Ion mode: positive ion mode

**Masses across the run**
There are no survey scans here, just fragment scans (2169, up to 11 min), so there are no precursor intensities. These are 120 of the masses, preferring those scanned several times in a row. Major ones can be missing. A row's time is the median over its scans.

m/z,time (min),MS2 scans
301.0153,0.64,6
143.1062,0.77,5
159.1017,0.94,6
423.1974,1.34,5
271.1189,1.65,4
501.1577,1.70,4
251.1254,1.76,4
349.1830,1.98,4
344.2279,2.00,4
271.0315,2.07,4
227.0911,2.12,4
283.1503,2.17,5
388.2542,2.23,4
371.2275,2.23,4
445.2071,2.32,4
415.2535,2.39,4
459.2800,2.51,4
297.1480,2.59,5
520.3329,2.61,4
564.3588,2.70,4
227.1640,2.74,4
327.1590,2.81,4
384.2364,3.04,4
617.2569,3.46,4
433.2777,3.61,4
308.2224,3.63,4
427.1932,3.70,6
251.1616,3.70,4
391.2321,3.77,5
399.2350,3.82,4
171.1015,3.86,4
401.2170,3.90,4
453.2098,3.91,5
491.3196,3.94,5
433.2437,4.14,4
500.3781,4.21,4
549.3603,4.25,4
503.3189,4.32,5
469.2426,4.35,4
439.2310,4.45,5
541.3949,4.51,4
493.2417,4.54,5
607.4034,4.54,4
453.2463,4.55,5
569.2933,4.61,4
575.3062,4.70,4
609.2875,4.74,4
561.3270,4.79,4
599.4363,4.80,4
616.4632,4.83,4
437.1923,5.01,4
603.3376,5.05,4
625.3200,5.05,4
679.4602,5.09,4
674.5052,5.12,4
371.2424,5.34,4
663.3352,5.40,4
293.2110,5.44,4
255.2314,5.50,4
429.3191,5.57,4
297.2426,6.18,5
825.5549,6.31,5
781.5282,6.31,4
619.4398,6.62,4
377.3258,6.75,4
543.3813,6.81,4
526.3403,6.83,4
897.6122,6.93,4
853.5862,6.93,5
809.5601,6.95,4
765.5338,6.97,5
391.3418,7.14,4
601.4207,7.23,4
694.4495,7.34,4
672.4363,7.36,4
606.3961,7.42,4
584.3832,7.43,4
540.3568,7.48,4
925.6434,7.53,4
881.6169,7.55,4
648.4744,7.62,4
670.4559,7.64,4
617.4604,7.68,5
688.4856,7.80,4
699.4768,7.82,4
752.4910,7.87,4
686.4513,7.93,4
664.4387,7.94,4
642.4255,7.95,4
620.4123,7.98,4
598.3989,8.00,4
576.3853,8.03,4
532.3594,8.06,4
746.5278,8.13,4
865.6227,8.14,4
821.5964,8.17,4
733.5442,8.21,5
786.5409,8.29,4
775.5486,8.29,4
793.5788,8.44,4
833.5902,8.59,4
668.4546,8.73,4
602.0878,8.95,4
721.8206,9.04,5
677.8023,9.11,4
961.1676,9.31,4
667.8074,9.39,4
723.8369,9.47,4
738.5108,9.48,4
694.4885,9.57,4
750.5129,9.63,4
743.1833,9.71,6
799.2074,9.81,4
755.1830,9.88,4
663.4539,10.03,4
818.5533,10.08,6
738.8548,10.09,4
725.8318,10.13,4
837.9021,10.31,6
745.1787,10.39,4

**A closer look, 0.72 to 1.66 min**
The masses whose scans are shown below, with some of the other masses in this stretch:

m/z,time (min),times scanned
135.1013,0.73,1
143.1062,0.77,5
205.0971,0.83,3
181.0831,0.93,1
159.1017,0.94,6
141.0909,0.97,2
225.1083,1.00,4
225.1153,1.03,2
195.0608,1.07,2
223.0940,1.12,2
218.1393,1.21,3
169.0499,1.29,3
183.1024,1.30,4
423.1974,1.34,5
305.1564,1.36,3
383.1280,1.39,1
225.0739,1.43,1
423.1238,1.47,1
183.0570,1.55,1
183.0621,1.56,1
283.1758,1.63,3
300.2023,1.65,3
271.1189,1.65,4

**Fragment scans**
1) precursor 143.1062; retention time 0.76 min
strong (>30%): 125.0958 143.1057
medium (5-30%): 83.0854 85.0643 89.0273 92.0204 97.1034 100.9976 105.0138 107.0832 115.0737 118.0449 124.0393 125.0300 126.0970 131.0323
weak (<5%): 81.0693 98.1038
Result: Likely formula C8H14O2 ([M+H]+, ion C8H15O2+).

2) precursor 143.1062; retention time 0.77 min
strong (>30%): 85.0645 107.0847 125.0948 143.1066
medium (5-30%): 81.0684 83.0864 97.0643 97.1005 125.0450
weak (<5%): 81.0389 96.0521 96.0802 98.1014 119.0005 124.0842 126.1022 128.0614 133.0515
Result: Likely formula C8H14O2 ([M+H]+, ion C8H15O2+). A better scan would help confirm this.
Peak formulas, by exact mass:
- 83.0864 C6H11+ (C2H4O2 lost)
- 85.0645 C5H9O+ (C3H6O lost)
- 97.0643 C6H9O+ (C2H6O lost)
- 97.1005 C7H13+ (CH2O2 lost)
- 107.0847 C8H11+ (2 H2O lost)
- 143.1066 precursor

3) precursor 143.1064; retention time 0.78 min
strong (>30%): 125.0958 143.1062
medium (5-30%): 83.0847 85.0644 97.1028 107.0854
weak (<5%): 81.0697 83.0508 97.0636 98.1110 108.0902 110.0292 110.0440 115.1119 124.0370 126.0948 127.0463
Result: Likely formula C8H14O2 ([M+H]+, ion C8H15O2+).
Peak formulas, by exact mass:
- 83.0847 C6H11+ (C2H4O2 lost)
- 85.0644 C5H9O+ (C3H6O lost)
- 107.0854 C8H11+ (2 H2O lost)
- 125.0958 C8H13O+ (H2O lost)
- 143.1062 precursor

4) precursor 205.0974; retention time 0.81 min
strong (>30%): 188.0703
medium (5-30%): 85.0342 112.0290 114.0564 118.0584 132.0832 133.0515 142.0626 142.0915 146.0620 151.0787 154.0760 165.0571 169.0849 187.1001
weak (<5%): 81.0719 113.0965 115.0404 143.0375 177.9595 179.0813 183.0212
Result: Likely formula C11H12N2O2 ([M+H]+, ion C11H13N2O2+).
Peak formulas, by exact mass:
- 179.0813 C9H11N2O2+ (C2H2 lost)
- 188.0703 C11H10NO2+ (NH3 lost)
Possible structures for C11H12N2O2 [M+H]+ (probability):
- 2-(1H-indol-3-ylmethylamino)acetic acid, O=C(O)CNCc1c[nH]c2ccccc12 (11%)
- Tryptophan, NC(Cc1c[nH]c2ccccc12)C(=O)O (4%)
- not listed (85%)

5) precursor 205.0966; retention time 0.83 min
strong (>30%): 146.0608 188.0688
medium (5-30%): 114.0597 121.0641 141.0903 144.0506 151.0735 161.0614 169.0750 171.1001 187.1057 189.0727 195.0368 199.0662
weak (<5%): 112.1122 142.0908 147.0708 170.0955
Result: Likely formula C11H12N2O2 ([M+H]+, ion C11H13N2O2+).

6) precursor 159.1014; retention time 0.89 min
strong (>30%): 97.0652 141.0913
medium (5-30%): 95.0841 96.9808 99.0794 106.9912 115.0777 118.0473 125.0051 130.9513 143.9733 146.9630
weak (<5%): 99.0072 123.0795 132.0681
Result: Likely formula C8H14O3 ([M+H]+, ion C8H15O3+). A better scan would help confirm this.
Peak formulas, by exact mass:
- 97.0652 C6H9O+ (C2H6O2 lost)
- 99.0794 C6H11O+ (C2H4O2 lost)
- 123.0795 C8H11O+ (2 H2O lost)
- 141.0913 C8H13O2+ (H2O lost)

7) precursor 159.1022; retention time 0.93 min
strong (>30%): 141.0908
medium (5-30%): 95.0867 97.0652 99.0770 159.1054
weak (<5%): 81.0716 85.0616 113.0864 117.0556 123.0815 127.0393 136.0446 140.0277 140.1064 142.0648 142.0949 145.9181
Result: Likely formula C8H14O3 ([M+H]+, ion C8H15O3+). A better scan would help confirm this.
Peak formulas, by exact mass:
- 97.0652 C6H9O+ (C2H6O2 lost)
- 141.0908 C8H13O2+ (H2O lost)

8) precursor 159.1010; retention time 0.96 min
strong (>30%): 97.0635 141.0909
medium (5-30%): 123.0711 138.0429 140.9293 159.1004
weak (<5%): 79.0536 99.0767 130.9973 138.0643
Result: Likely formula C8H14O3 ([M+H]+, ion C8H15O3+). A better scan would help confirm this.
Peak formulas, by exact mass:
- 79.0536 C6H7+
- 141.0909 C8H13O2+ (H2O lost)
- 159.1004 precursor

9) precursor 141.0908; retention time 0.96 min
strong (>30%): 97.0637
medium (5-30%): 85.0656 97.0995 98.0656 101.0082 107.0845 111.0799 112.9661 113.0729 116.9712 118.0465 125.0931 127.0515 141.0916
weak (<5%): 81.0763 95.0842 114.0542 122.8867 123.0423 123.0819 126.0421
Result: Composition C8H13O2+; not identified further. A better scan would help confirm this.

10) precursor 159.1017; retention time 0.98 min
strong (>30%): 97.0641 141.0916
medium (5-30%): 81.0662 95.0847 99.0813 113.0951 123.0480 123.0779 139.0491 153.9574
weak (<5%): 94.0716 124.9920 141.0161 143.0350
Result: Likely formula C8H14O3 ([M+H]+, ion C8H15O3+). A better scan would help confirm this.
Peak formulas, by exact mass:
- 95.0847 C7H11+ (CH2O2 + H2O lost)
- 97.0641 C6H9O+ (C2H6O2 lost)
- 99.0813 C6H11O+ (C2H4O2 lost)
- 113.0951 C7H13O+ (CH2O2 lost)
- 141.0916 C8H13O2+ (H2O lost)

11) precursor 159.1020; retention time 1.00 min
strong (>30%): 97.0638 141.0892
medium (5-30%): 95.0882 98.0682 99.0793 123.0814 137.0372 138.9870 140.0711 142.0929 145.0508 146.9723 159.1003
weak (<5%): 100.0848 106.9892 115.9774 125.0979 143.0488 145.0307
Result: Best ion formula, uncertain: C8H15O3+. A better scan would help confirm this.

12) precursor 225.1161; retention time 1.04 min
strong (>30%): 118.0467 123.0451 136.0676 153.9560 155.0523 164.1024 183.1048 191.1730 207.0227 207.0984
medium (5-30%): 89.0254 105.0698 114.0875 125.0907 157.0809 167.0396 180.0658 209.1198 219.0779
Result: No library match. No formula scored well. Precursor loses C2H2O to 183.1048. By mass alone: 105.0698 C8H9+.

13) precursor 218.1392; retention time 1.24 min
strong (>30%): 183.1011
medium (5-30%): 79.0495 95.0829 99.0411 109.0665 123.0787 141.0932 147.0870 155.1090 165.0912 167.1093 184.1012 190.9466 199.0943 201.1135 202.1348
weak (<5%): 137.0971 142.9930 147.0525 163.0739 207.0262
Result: Likely formula C10H16O4 ([M+NH4]+, ion C10H20NO4+). A better scan would help confirm this.
Peak formulas, by exact mass:
- 165.0912 C10H13O2+ (2 H2O + NH3 lost)
- 183.1011 C10H15O3+ (H2O + NH3 lost)
Possible structures for C10H16O4 [M+NH4]+ (probability):
- 6,9-dioxo-decanoic acid, CC(=O)CCC(=O)CCCCC(=O)O (5%)
- 2-[1-(carboxymethyl)cyclohexyl]acetic acid, O=C(O)CC1(CC(=O)O)CCCCC1 (3%)
- CC12CCC3(C)C(C)(OOC3(C)O1)O2 (3%)
- not listed (89%)

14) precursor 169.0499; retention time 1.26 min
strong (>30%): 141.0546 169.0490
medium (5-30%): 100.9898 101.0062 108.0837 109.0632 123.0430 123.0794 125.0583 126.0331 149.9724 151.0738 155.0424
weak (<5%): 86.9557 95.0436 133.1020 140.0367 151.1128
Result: Likely formula C8H8O4 ([M+H]+, ion C8H9O4+).

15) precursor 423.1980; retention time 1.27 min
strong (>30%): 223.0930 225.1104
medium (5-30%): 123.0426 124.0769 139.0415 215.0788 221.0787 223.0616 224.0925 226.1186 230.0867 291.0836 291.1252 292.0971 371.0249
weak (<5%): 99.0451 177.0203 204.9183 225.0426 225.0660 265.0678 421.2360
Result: Best ion formula, uncertain: C20H32NaO8+. A better scan would help confirm this.
Peak formulas, by exact mass:
- 221.0787 C10H14NaO4+
- 223.0930 C10H16NaO4+
- 225.1104 C10H18NaO4+
- 265.0678 C11H14NaO6+
- 291.0836 C13H16NaO6+

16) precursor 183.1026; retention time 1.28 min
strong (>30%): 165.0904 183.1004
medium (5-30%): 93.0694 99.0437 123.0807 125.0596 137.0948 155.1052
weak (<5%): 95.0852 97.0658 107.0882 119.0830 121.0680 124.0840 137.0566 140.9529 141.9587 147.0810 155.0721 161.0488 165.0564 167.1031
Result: Best ion formula, uncertain: C10H15O3+. A better scan would help confirm this.
Peak formulas, by exact mass:
- 93.0694 C7H9+ (C3H6O3 lost)
- 95.0852 C7H11+ (C3H4O3 lost)
- 99.0437 C5H7O2+ (C5H8O lost)
- 123.0807 C8H11O+ (C2H4O2 lost)
- 125.0596 C7H9O2+ (C3H6O lost)
- 147.0810 C10H11O+ (2 H2O lost)
- 165.0904 C10H13O2+ (H2O lost)
- 183.1004 precursor

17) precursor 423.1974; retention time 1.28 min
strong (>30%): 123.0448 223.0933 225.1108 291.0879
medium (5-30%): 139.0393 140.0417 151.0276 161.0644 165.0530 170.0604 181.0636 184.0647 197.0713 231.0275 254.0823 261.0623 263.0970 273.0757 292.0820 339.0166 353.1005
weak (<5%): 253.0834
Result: Best ion formula, uncertain: C20H32NaO8+. A better scan would help confirm this.
Peak formulas, by exact mass:
- 123.0448 C7H7O2+
- 139.0393 C7H7O3+
- 165.0530 C7H10NaO3+
- 223.0933 C10H16NaO4+

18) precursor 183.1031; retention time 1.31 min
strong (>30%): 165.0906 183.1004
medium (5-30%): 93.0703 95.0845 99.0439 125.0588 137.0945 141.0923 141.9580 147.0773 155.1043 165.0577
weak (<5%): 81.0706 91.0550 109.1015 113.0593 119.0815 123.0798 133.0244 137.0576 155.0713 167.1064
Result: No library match. No formula scored well. Precursor loses C2H2O to 141.0923. By mass alone: 99.0439 C5H7O2+, 93.0703 C7H9+.

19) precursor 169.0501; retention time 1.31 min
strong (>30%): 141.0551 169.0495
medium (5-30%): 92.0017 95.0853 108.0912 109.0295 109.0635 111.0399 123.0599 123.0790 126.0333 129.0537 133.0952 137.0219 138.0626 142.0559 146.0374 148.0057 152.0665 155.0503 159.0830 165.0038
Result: Composition C8H9O4+; not identified further. A better scan would help confirm this.

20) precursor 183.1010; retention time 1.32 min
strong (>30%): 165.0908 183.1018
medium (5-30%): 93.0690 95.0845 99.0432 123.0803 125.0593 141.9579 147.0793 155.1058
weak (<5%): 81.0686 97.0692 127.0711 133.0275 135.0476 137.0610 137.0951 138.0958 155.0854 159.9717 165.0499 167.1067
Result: Likely formula C10H14O3 ([M+H]+, ion C10H15O3+). A better scan would help confirm this.
Peak formulas, by exact mass:
- 93.0690 C7H9+ (C3H6O3 lost)
- 95.0845 C7H11+ (C3H4O3 lost)
- 99.0432 C5H7O2+ (C5H8O lost)
- 123.0803 C8H11O+ (C2H4O2 lost)
- 125.0593 C7H9O2+ (C3H6O lost)
- 137.0951 C9H13O+ (CH2O2 lost)
- 155.1058 C9H15O2+ (CO lost)
- 165.0908 C10H13O2+ (H2O lost)
- 183.1018 precursor

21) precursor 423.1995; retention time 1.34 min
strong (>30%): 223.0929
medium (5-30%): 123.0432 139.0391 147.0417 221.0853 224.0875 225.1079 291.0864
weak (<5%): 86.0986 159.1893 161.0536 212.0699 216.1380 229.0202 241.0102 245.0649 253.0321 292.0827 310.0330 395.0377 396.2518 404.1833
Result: Best ion formula, uncertain: C20H32NaO8+. A better scan would help confirm this.
Peak formulas, by exact mass:
- 123.0432 C7H7O2+
- 139.0391 C7H7O3+
- 147.0417 C7H8NaO2+
- 223.0929 C10H16NaO4+

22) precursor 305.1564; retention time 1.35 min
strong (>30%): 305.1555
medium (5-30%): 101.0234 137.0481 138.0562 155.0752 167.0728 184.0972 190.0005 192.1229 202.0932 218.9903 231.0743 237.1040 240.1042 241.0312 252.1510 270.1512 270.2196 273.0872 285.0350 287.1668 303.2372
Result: Composition C12H26NaO7+; not identified further. This ion alone may not settle the call.

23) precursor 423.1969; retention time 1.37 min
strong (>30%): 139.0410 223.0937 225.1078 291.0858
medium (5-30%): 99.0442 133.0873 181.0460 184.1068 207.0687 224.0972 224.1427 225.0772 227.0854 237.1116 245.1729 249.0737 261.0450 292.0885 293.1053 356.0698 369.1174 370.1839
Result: Best ion formula, uncertain: C20H32NaO8+. A better scan would help confirm this.

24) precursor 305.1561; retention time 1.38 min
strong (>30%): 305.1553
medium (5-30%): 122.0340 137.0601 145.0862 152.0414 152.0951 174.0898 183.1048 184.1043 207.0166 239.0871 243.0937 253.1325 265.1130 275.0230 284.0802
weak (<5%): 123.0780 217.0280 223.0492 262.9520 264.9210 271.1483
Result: Best ion formula, uncertain: C12H26NaO7+. This ion alone may not settle the call.

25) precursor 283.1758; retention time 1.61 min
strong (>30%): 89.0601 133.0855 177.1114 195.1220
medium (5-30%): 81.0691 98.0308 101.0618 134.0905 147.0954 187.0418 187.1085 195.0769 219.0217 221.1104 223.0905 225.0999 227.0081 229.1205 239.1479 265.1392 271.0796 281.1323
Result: [M+H]+ of C12H26O7; best candidate, uncertain: Hexaethylene glycol, OCCOCCOCCOCCOCCOCCO. Likely class: Organooxygen compounds.
Peak formulas, by exact mass:
- 81.0691 C6H9+
- 89.0601 C4H9O2+
- 133.0855 C6H13O3+
- 177.1114 C8H17O4+
- 195.1220 C8H19O5+ (C4H8O2 lost)
- 239.1479 C10H23O6+ (C2H4O lost)
Possible structures for C12H26O7 [M+H]+ (probability):
- Hexaethylene glycol, OCCOCCOCCOCCOCCOCCO (58%)
- not listed (42%)

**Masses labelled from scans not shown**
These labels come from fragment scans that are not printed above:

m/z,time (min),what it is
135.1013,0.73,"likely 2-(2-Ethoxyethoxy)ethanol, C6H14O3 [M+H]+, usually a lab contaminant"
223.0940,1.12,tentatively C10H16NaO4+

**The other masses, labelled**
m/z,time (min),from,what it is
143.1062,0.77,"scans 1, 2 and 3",probably C8H14O2 [M+H]+
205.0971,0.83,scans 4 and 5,probably C11H12N2O2 [M+H]+
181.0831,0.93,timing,probably [M+Na]+ of the molecule that gives 159.1017 (C8H14O3)
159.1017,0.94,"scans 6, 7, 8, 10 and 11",probably C8H14O3 [M+H]+
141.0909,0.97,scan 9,probably C8H13O2+
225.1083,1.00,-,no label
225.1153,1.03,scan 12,no label
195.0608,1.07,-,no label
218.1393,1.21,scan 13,probably C10H16O4 [M+NH4]+
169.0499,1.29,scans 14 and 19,probably C8H8O4 [M+H]+
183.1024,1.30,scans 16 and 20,probably C10H14O3 [M+H]+
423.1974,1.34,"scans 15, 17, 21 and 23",tentatively C20H32NaO8+
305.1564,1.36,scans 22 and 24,probably C12H26NaO7+
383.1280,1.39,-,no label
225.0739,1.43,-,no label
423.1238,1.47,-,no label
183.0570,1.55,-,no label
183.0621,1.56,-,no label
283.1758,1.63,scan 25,"tentatively Hexaethylene glycol, C12H26O7 [M+H]+, usually a lab contaminant"
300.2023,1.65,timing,"probably [M+NH4]+ of the molecule that gives 283.1758 (tentatively Hexaethylene glycol), usually a lab contaminant"
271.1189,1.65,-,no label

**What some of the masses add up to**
- At 0.94 min, 2 masses probably come from one molecule, C8H14O3: 159.1017 [M+H]+ and 181.0831 [M+Na]+.
- At 1.63 min, 2 masses probably come from one molecule, tentatively Hexaethylene glycol (C12H26O7), usually a lab contaminant: 283.1758 [M+H]+ and 300.2023 [M+NH4]+.